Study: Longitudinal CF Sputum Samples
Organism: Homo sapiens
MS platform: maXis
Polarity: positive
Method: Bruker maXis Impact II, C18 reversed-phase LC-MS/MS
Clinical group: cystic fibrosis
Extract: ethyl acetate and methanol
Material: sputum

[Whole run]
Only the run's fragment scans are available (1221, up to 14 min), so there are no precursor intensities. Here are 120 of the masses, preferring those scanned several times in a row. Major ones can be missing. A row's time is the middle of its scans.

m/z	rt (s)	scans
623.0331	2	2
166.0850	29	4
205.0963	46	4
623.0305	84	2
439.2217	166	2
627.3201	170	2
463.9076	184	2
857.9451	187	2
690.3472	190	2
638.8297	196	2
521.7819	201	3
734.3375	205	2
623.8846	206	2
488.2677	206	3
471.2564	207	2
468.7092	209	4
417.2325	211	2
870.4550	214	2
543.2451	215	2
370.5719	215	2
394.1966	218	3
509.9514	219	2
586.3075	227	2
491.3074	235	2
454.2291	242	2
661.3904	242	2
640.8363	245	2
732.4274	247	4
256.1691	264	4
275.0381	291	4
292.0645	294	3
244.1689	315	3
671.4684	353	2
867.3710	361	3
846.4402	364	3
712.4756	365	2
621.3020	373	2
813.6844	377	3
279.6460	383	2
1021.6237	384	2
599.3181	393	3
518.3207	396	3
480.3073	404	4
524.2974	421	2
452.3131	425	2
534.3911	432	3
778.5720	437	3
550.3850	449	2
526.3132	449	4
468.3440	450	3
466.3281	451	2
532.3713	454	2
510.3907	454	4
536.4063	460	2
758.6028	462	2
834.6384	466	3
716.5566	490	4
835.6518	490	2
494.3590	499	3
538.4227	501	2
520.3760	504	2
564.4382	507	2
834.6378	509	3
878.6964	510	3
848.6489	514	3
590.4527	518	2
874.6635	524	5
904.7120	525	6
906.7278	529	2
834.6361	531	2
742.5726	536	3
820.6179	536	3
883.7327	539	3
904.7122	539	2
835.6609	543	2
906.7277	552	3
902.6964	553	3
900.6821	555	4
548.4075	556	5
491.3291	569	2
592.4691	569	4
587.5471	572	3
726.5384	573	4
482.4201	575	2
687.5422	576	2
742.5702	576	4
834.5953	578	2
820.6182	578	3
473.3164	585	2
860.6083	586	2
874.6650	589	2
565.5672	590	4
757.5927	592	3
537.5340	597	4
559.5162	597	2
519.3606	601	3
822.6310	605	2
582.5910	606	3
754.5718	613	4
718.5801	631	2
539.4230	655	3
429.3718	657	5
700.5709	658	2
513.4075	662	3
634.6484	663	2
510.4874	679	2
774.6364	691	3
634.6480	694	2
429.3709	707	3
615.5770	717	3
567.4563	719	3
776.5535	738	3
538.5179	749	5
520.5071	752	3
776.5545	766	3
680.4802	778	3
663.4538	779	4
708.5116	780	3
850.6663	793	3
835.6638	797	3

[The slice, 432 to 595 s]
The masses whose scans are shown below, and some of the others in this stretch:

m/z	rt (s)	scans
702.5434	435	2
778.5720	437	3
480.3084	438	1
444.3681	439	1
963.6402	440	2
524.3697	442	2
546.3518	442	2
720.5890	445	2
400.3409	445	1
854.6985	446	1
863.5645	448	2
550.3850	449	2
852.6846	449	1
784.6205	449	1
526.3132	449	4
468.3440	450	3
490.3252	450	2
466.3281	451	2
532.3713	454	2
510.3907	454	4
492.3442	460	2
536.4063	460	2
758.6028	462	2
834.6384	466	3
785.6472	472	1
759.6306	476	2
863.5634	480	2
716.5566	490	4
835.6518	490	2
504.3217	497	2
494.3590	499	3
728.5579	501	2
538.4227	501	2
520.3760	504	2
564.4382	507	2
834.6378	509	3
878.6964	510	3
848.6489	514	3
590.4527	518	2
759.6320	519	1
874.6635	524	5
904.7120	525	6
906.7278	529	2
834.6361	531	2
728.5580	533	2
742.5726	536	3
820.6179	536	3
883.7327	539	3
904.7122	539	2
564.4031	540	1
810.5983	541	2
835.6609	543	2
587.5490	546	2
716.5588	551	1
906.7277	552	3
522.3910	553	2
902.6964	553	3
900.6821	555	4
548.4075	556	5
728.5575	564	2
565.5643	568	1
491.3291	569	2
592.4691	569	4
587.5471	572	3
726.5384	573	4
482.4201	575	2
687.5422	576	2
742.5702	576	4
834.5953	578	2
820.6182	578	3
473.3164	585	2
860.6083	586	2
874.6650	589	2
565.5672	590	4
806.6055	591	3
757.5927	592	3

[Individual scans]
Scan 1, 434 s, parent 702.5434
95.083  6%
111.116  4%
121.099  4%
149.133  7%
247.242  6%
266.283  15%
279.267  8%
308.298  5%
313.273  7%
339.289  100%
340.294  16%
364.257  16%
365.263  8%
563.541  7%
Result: [M+H]+ of PE O-34:2, C39H76NO7P. Estimated probability 0.91.
Assigned peaks:
  m/z 364.257 C18H39NO4P+
  m/z 339.289 C24H37N+•
  m/z 313.273 C19H37O3+
  m/z 279.267 C19H35O+
  m/z 266.283 C18H36N+
  m/z 111.116 C8H15+

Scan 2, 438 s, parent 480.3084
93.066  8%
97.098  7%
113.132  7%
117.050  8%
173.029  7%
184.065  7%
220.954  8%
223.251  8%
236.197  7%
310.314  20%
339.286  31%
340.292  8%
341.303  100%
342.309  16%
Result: [M+H]+ of LPE 18:1, C23H46NO7P (rule-based lipid annotation). Double-bond position and branching are not determined.
Assigned peaks:
  m/z 341.303 C21H41O3+
  m/z 339.286 C21H39O3+
  m/z 113.132 C8H17+

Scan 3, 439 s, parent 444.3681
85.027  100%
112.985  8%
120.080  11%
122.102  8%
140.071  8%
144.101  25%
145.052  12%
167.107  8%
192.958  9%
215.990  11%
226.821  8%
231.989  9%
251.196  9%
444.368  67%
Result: acylcarnitine; CAR 18:0;O; C25H49NO5; [M+H]+.
Assigned peaks:
  m/z 444.368 precursor
  m/z 144.101 C7H14NO2+
  m/z 120.080 C8H10N+

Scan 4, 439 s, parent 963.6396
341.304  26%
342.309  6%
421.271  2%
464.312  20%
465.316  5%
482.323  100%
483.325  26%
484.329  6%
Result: Ion formula C46H97N2O14P2+; adduct and structure open. Estimated probability 0.95. Class: Glycerophospholipids.

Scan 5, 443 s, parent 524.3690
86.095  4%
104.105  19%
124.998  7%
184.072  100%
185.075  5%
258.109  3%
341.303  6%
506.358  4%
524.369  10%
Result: lysophosphatidylcholine; LPC 18:0; C26H54NO7P; [M+H]+. Branching and the place of the chain on the backbone are not determined.
Assigned peaks:
  m/z 524.369 precursor
  m/z 506.358 C26H53NO6P+ (loss of H2O)
  m/z 341.303 C21H41O3+
  m/z 124.998 C2H6O4P+
  m/z 104.105 C5H14NO+

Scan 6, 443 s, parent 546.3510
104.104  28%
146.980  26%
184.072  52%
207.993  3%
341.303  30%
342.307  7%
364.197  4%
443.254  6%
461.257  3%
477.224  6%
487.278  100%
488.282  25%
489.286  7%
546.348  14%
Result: Appears at about the same time as scan 5, and together they fit one molecule, C26H54NO7P, as [M+H]+ there and [M+Na]+ here. C26H54NO7P, [M+Na]+: LPC 18:0 or an isomer (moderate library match). Belongs to lysophosphatidylcholine.
Assigned peaks:
  m/z 546.348 precursor
  m/z 487.278 C23H45NaO7P+ (loss of C3H9N)
  m/z 341.303 C21H41O3+

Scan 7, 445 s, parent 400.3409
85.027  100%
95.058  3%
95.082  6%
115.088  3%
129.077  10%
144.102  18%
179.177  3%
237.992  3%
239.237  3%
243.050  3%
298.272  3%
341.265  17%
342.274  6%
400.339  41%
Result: CAR 16:0, C23H45NO4, [M+H]+; acylcarnitine by its class-specific fragments. The spectrum gives chain length, not branching or attachment site.
Assigned peaks:
  m/z 400.339 precursor
  m/z 341.265 C20H37O4+ (loss of C3H9N)
  m/z 144.102 C7H14NO2+
  m/z 85.027 C4H5O2+

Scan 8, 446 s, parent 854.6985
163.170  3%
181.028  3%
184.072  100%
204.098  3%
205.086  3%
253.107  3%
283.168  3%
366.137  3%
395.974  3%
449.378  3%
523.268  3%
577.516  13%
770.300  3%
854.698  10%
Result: Lipid: PC O-42:3 (C50H96NO7P, [M+H]+). Only the total of carbons and double bonds is known.
Assigned peaks:
  m/z 854.698 precursor
  m/z 577.516 C37H69O4+

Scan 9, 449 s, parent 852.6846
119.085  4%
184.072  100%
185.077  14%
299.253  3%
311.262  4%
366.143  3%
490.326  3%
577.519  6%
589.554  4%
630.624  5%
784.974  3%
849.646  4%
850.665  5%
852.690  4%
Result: ether phosphatidylcholine; PC O-42:4; C50H94NO7P; [M+H]+. Only the total of carbons and double bonds is known.

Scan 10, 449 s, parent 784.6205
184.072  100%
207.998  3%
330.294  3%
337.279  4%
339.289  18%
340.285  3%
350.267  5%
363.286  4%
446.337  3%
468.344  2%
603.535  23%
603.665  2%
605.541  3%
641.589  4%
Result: Tentative composition C45H87NO7P+. Estimated probability 0.62.
Assigned peaks:
  m/z 603.535 C42H69NO+•
  m/z 350.267 C21H36NO3+

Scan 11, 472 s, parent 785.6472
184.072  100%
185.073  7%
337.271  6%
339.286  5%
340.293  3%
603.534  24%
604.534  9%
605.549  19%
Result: SM 40:2;O2, C45H89N2O6P, [M+H]+; sphingomyelin by its class-specific fragments. Only the total of carbons and double bonds is known.
Assigned peaks:
  m/z 339.286 C21H39O3+
  m/z 337.271 C21H37O3+

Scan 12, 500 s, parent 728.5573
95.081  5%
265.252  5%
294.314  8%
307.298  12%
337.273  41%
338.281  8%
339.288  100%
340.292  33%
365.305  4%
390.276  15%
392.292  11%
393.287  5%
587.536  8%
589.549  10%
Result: C41H79NO7P+; most likely C41H78NO7P as [M+H]+. No structure assigned. Estimated probability 0.91. Class: Glycerophospholipids.
Assigned peaks:
  m/z 589.549 C39H73O3+
  m/z 587.536 C39H71O3+
  m/z 392.292 C27H38NO+
  m/z 339.288 C21H39O3+
  m/z 337.273 C21H37O3+
  m/z 307.298 C21H39O+
  m/z 294.314 C20H40N+
  m/z 265.252 C18H33O+

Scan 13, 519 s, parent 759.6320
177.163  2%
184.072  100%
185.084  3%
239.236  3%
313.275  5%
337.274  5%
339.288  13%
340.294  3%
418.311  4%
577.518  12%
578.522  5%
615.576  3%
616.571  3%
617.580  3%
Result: Level 3: SM 38:1;O2 | C43H87N2O6P | [M+H]+.

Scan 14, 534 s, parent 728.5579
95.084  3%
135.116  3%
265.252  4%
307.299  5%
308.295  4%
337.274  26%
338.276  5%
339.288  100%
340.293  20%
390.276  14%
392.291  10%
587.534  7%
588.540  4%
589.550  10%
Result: C41H79NO7P+; most likely C41H78NO7P as [M+H]+. No structure assigned. Estimated probability 0.94. Class: Glycerophospholipids.
Assigned peaks:
  m/z 589.550 C39H73O3+
  m/z 587.534 C39H71O3+
  m/z 339.288 C21H39O3+
  m/z 337.274 C24H35N+•
  m/z 307.299 C21H39O+

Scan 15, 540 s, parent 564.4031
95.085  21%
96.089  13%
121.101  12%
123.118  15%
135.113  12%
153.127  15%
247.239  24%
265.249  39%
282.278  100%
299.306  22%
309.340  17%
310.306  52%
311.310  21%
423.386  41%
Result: By mass alone: 153.127 C10H17O+, 121.101 C9H13+, 95.085 C7H11+.

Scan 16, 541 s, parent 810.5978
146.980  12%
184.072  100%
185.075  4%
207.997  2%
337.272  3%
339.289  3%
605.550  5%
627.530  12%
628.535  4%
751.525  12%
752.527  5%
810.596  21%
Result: Ion formula C44H86NNaO8P+; adduct and structure open. Estimated probability 0.95. Class: Glycerophospholipids.
Assigned peaks:
  m/z 810.596 precursor
  m/z 146.980 C2H5NaO4P+

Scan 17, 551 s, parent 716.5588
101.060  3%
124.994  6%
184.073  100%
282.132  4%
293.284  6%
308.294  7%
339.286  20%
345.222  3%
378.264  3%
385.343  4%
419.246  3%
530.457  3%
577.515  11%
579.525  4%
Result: Lipid: PC O-32:2 (C40H78NO7P, [M+H]+). Sum composition; the individual chains are not resolved.
Assigned peaks:
  m/z 577.515 C37H69O4+
  m/z 339.286 C21H39O3+
  m/z 308.294 C20H38NO+

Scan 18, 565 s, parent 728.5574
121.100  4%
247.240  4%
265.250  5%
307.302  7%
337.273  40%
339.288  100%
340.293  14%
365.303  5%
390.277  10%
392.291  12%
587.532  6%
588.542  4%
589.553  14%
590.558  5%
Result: C41H79NO7P+; most likely C41H78NO7P as [M+H]+. No structure assigned. Estimated probability 0.95. Class: Glycerophospholipids.
Assigned peaks:
  m/z 589.553 C39H73O3+
  m/z 390.277 C27H36NO+
  m/z 365.303 C23H41O3+
  m/z 339.288 C21H39O3+
  m/z 337.273 C21H37O3+
  m/z 265.250 C18H33O+

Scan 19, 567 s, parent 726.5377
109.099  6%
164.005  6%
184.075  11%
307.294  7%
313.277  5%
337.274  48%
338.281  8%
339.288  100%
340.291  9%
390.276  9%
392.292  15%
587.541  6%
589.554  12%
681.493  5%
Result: C41H77NO7P+; most likely C41H76NO7P as [M+H]+. No structure assigned. Estimated probability 0.94. Class: Glycerophospholipids.
Assigned peaks:
  m/z 589.554 C39H73O3+
  m/z 392.292 C27H38NO+
  m/z 339.288 C21H39O3+
  m/z 337.274 C24H35N+•

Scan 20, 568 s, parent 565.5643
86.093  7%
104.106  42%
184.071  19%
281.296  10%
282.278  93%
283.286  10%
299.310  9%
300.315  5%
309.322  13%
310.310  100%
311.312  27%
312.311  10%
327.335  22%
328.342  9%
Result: C36H73N2O2+; most likely C36H72N2O2 as [M+H]+. No structure assigned. Estimated probability 0.95. Class: Fatty Acyls.
Chance of each structure for C36H72N2O2 [M+H]+:
  N-[2-(hexadecanoylamino)ethyl]octadecanamide, CCCCCCCCCCCCCCCCCC(=O)NCCNC(=O)CCCCCCCCCCCCCCC, p=0.60
  something else, p=0.40
Assigned peaks:
  m/z 327.335 C20H43N2O+
  m/z 310.310 C20H40NO+
  m/z 282.278 C18H36NO+
  m/z 104.106 C5H14NO+

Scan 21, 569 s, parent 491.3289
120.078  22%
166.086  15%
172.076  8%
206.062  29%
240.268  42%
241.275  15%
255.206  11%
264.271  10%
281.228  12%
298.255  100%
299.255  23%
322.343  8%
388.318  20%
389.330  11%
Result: C28H47N2O3S+; most likely C28H46N2O3S as [M+H]+. No structure assigned. Estimated probability 0.92. Class: Carboxylic acids and derivatives.
Chance of each structure for C28H46N2O3S [M+H]+:
  CCCCCCCCCCCCCCCC1NC(C(=O)NC(Cc2ccccc2)C(=O)O)CS1 (in silico), p=0.19
  something else, p=0.81
Assigned peaks:
  m/z 388.318 C25H42NO2+
  m/z 322.343 C22H44N+
  m/z 298.255 C18H36NS+
  m/z 281.228 C18H33S+
  m/z 255.206 C14H27N2O2+
  m/z 240.268 C16H34N+
  m/z 206.062 C11H12NOS+

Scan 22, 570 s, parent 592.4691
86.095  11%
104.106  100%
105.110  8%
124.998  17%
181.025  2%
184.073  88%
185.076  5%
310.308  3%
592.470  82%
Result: [M+H]+ of LPC O-24:1, C32H66NO6P. Estimated probability 0.93.
Assigned peaks:
  m/z 592.470 precursor
  m/z 124.998 C2H6O4P+
  m/z 104.106 C5H14NO+

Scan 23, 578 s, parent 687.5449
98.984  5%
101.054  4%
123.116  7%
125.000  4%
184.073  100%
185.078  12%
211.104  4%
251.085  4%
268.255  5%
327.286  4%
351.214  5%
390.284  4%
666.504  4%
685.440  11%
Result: SM 33:2;O2, C38H75N2O6P, [M+H]+; sphingomyelin by its class-specific fragments.
Assigned peaks:
  m/z 327.286 C20H39O3+
  m/z 123.116 C9H15+

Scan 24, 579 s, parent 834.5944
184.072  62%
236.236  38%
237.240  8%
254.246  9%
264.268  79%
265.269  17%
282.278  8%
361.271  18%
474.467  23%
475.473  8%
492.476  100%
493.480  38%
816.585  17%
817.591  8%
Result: Fragments are those of a phosphatidylcholine. Mass fits PC 40:6, C48H84NO8P, as [M+H]+.
Assigned peaks:
  m/z 816.585 C48H83NO7P+ (loss of H2O)
  m/z 492.476 C32H62NO2+
  m/z 361.271 C23H37O3+
  m/z 282.278 C18H36NO+
  m/z 254.246 C16H32NO+
  m/z 236.236 C16H30N+

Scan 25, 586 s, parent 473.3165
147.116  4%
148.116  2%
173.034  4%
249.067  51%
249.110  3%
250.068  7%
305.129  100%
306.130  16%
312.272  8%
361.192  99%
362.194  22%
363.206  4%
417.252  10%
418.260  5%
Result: C29H46O3P+; most likely C29H45O3P as [M+H]+. No structure assigned. Estimated probability 0.92. Class: Benzene and substituted derivatives.
Chance of each structure for C29H45O3P [M+H]+:
  CC(C)(C)c1ccc(OP(C)(=O)Oc2ccc(C(C)(C)C)cc2C(C)(C)C)c(C(C)(C)C)c1, p=0.25
  bis(2,4-ditert-butylphenyl) methyl phosphite, COP(Oc1ccc(C(C)(C)C)cc1C(C)(C)C)Oc1ccc(C(C)(C)C)cc1C(C)(C)C, p=0.14
  Cc1cc(C(C)(C)C)c(OP(O)Oc2ccc(C(C)(C)C)cc2C(C)(C)C)c(C(C)(C)C)c1, p=0.11
  something else, p=0.50
Assigned peaks:
  m/z 417.252 C25H38O3P+ (loss of C4H8)
  m/z 361.192 C21H30O3P+
  m/z 305.129 C17H22O3P+
  m/z 173.034 C7H10O3P+

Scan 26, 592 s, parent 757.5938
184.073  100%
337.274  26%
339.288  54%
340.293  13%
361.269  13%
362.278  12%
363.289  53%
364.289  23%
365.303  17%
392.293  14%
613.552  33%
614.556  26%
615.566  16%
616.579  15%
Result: Tentative composition C43H83NO7P+. What was isolated is the M+1 isotope of that ion. Estimated probability 0.66.

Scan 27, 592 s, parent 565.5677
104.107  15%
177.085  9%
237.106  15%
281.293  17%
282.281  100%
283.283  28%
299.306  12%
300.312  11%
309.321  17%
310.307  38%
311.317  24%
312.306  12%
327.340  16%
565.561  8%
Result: Tentative composition C36H73N2O2+. This scan alone may not settle the call.

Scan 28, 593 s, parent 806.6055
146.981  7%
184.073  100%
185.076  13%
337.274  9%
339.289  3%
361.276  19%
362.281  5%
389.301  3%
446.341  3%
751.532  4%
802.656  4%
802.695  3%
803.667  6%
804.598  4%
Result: Tentative composition C47H85NO7P+. This scan alone may not settle the call. Estimated probability 0.73.

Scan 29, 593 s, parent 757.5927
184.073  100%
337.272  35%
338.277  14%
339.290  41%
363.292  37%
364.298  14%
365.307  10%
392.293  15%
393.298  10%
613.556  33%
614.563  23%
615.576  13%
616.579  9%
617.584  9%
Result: Tentative composition C43H83NO7P+. What was isolated is the M+1 isotope of that ion. Estimated probability 0.81.

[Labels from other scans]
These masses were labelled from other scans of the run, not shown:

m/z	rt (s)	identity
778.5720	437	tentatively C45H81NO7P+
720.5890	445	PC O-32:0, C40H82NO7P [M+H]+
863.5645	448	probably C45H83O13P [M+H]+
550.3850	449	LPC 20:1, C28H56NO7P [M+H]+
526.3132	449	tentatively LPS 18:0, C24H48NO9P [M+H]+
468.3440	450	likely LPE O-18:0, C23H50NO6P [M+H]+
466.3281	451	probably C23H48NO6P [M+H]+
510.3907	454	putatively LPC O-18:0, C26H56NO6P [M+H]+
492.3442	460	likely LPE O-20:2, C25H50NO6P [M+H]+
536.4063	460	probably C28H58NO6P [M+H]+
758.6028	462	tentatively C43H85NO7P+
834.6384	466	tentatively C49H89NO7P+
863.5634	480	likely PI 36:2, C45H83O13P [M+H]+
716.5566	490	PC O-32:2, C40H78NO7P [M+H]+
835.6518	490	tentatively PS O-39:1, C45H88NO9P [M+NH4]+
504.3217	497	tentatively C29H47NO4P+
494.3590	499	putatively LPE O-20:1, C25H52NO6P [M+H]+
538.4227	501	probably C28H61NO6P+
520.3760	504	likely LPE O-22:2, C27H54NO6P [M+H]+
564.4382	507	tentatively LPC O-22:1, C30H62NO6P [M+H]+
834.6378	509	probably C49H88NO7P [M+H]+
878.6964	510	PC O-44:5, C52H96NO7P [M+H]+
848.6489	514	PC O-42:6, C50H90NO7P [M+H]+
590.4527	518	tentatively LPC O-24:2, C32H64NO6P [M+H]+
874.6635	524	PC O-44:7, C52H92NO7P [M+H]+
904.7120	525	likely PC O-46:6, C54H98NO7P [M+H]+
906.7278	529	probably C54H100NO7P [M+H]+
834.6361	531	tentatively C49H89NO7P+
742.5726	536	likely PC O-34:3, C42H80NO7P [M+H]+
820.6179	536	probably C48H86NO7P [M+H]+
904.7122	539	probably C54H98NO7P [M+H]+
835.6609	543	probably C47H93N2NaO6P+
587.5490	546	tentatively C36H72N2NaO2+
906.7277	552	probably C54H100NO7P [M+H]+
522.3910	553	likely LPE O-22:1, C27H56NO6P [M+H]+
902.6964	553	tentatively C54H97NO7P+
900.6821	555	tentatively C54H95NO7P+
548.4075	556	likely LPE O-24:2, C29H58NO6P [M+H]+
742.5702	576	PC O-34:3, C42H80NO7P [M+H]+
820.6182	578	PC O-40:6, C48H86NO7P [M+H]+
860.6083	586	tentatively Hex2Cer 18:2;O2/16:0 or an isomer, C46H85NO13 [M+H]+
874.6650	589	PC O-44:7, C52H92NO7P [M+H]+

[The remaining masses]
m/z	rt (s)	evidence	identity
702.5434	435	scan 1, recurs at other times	PE O-34:2, C39H76NO7P [M+H]+ (perhaps background, or a peak's tail)
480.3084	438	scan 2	LPE 18:1, C23H46NO7P [M+H]+
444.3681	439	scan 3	CAR 18:0;O, C25H49NO5 [M+H]+
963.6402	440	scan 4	C46H97N2O14P2+
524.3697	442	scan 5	LPC 18:0, C26H54NO7P [M+H]+
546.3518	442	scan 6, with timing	probably [M+Na]+ of the molecule that gives 524.3697 (LPC 18:0)
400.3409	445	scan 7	CAR 16:0, C23H45NO4 [M+H]+
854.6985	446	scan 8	PC O-42:3, C50H96NO7P [M+H]+
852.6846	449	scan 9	PC O-42:4, C50H94NO7P [M+H]+
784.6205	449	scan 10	tentatively C45H87NO7P+
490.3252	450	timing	probably [M+Na]+ of the molecule that gives 468.3440 (likely LPE O-18:0)
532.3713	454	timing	probably [M+Na]+ of the molecule that gives 510.3907 (putatively LPC O-18:0)
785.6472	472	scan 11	SM 40:2;O2, C45H89N2O6P [M+H]+
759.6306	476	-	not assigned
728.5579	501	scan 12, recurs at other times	probably C41H78NO7P [M+H]+ (perhaps background, or a peak's tail)
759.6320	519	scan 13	SM 38:1;O2, C43H87N2O6P [M+H]+
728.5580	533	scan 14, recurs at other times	probably C41H78NO7P [M+H]+ (perhaps background, or a peak's tail)
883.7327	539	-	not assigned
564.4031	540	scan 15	not assigned
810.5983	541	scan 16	C44H86NNaO8P+
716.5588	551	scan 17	PC O-32:2, C40H78NO7P [M+H]+
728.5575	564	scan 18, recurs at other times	probably C41H78NO7P [M+H]+ (perhaps background, or a peak's tail)
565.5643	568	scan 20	probably C36H72N2O2 [M+H]+
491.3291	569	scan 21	probably C28H46N2O3S [M+H]+
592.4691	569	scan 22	LPC O-24:1, C32H66NO6P [M+H]+
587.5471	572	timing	probably [M+Na]+ of the molecule that gives 565.5643 (C36H72N2O2)
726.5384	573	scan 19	probably C41H76NO7P [M+H]+
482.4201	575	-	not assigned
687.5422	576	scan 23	SM 33:2;O2, C38H75N2O6P [M+H]+
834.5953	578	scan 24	PC 40:6, C48H84NO8P [M+H]+
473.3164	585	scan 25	probably C29H45O3P [M+H]+
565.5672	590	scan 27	tentatively C36H73N2O2+
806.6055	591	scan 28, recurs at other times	tentatively C47H85NO7P+ (perhaps background, or a peak's tail)
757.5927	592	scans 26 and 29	perhaps an isotope peak of C43H83NO7P+

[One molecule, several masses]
- At 442 s, 2 masses probably come from one molecule, LPC 18:0 (C26H54NO7P): 524.3697 [M+H]+ and 546.3518 [M+Na]+.
- At 450 s, 2 masses probably come from one molecule, likely LPE O-18:0 (C23H50NO6P): 468.3440 [M+H]+ and 490.3252 [M+Na]+.
- At 454 s, 2 masses probably come from one molecule, putatively LPC O-18:0 (C26H56NO6P): 510.3907 [M+H]+ and 532.3713 [M+Na]+.
- At 568 s, 2 masses probably come from one molecule, C36H72N2O2: 565.5643 [M+H]+ and 587.5471 [M+Na]+.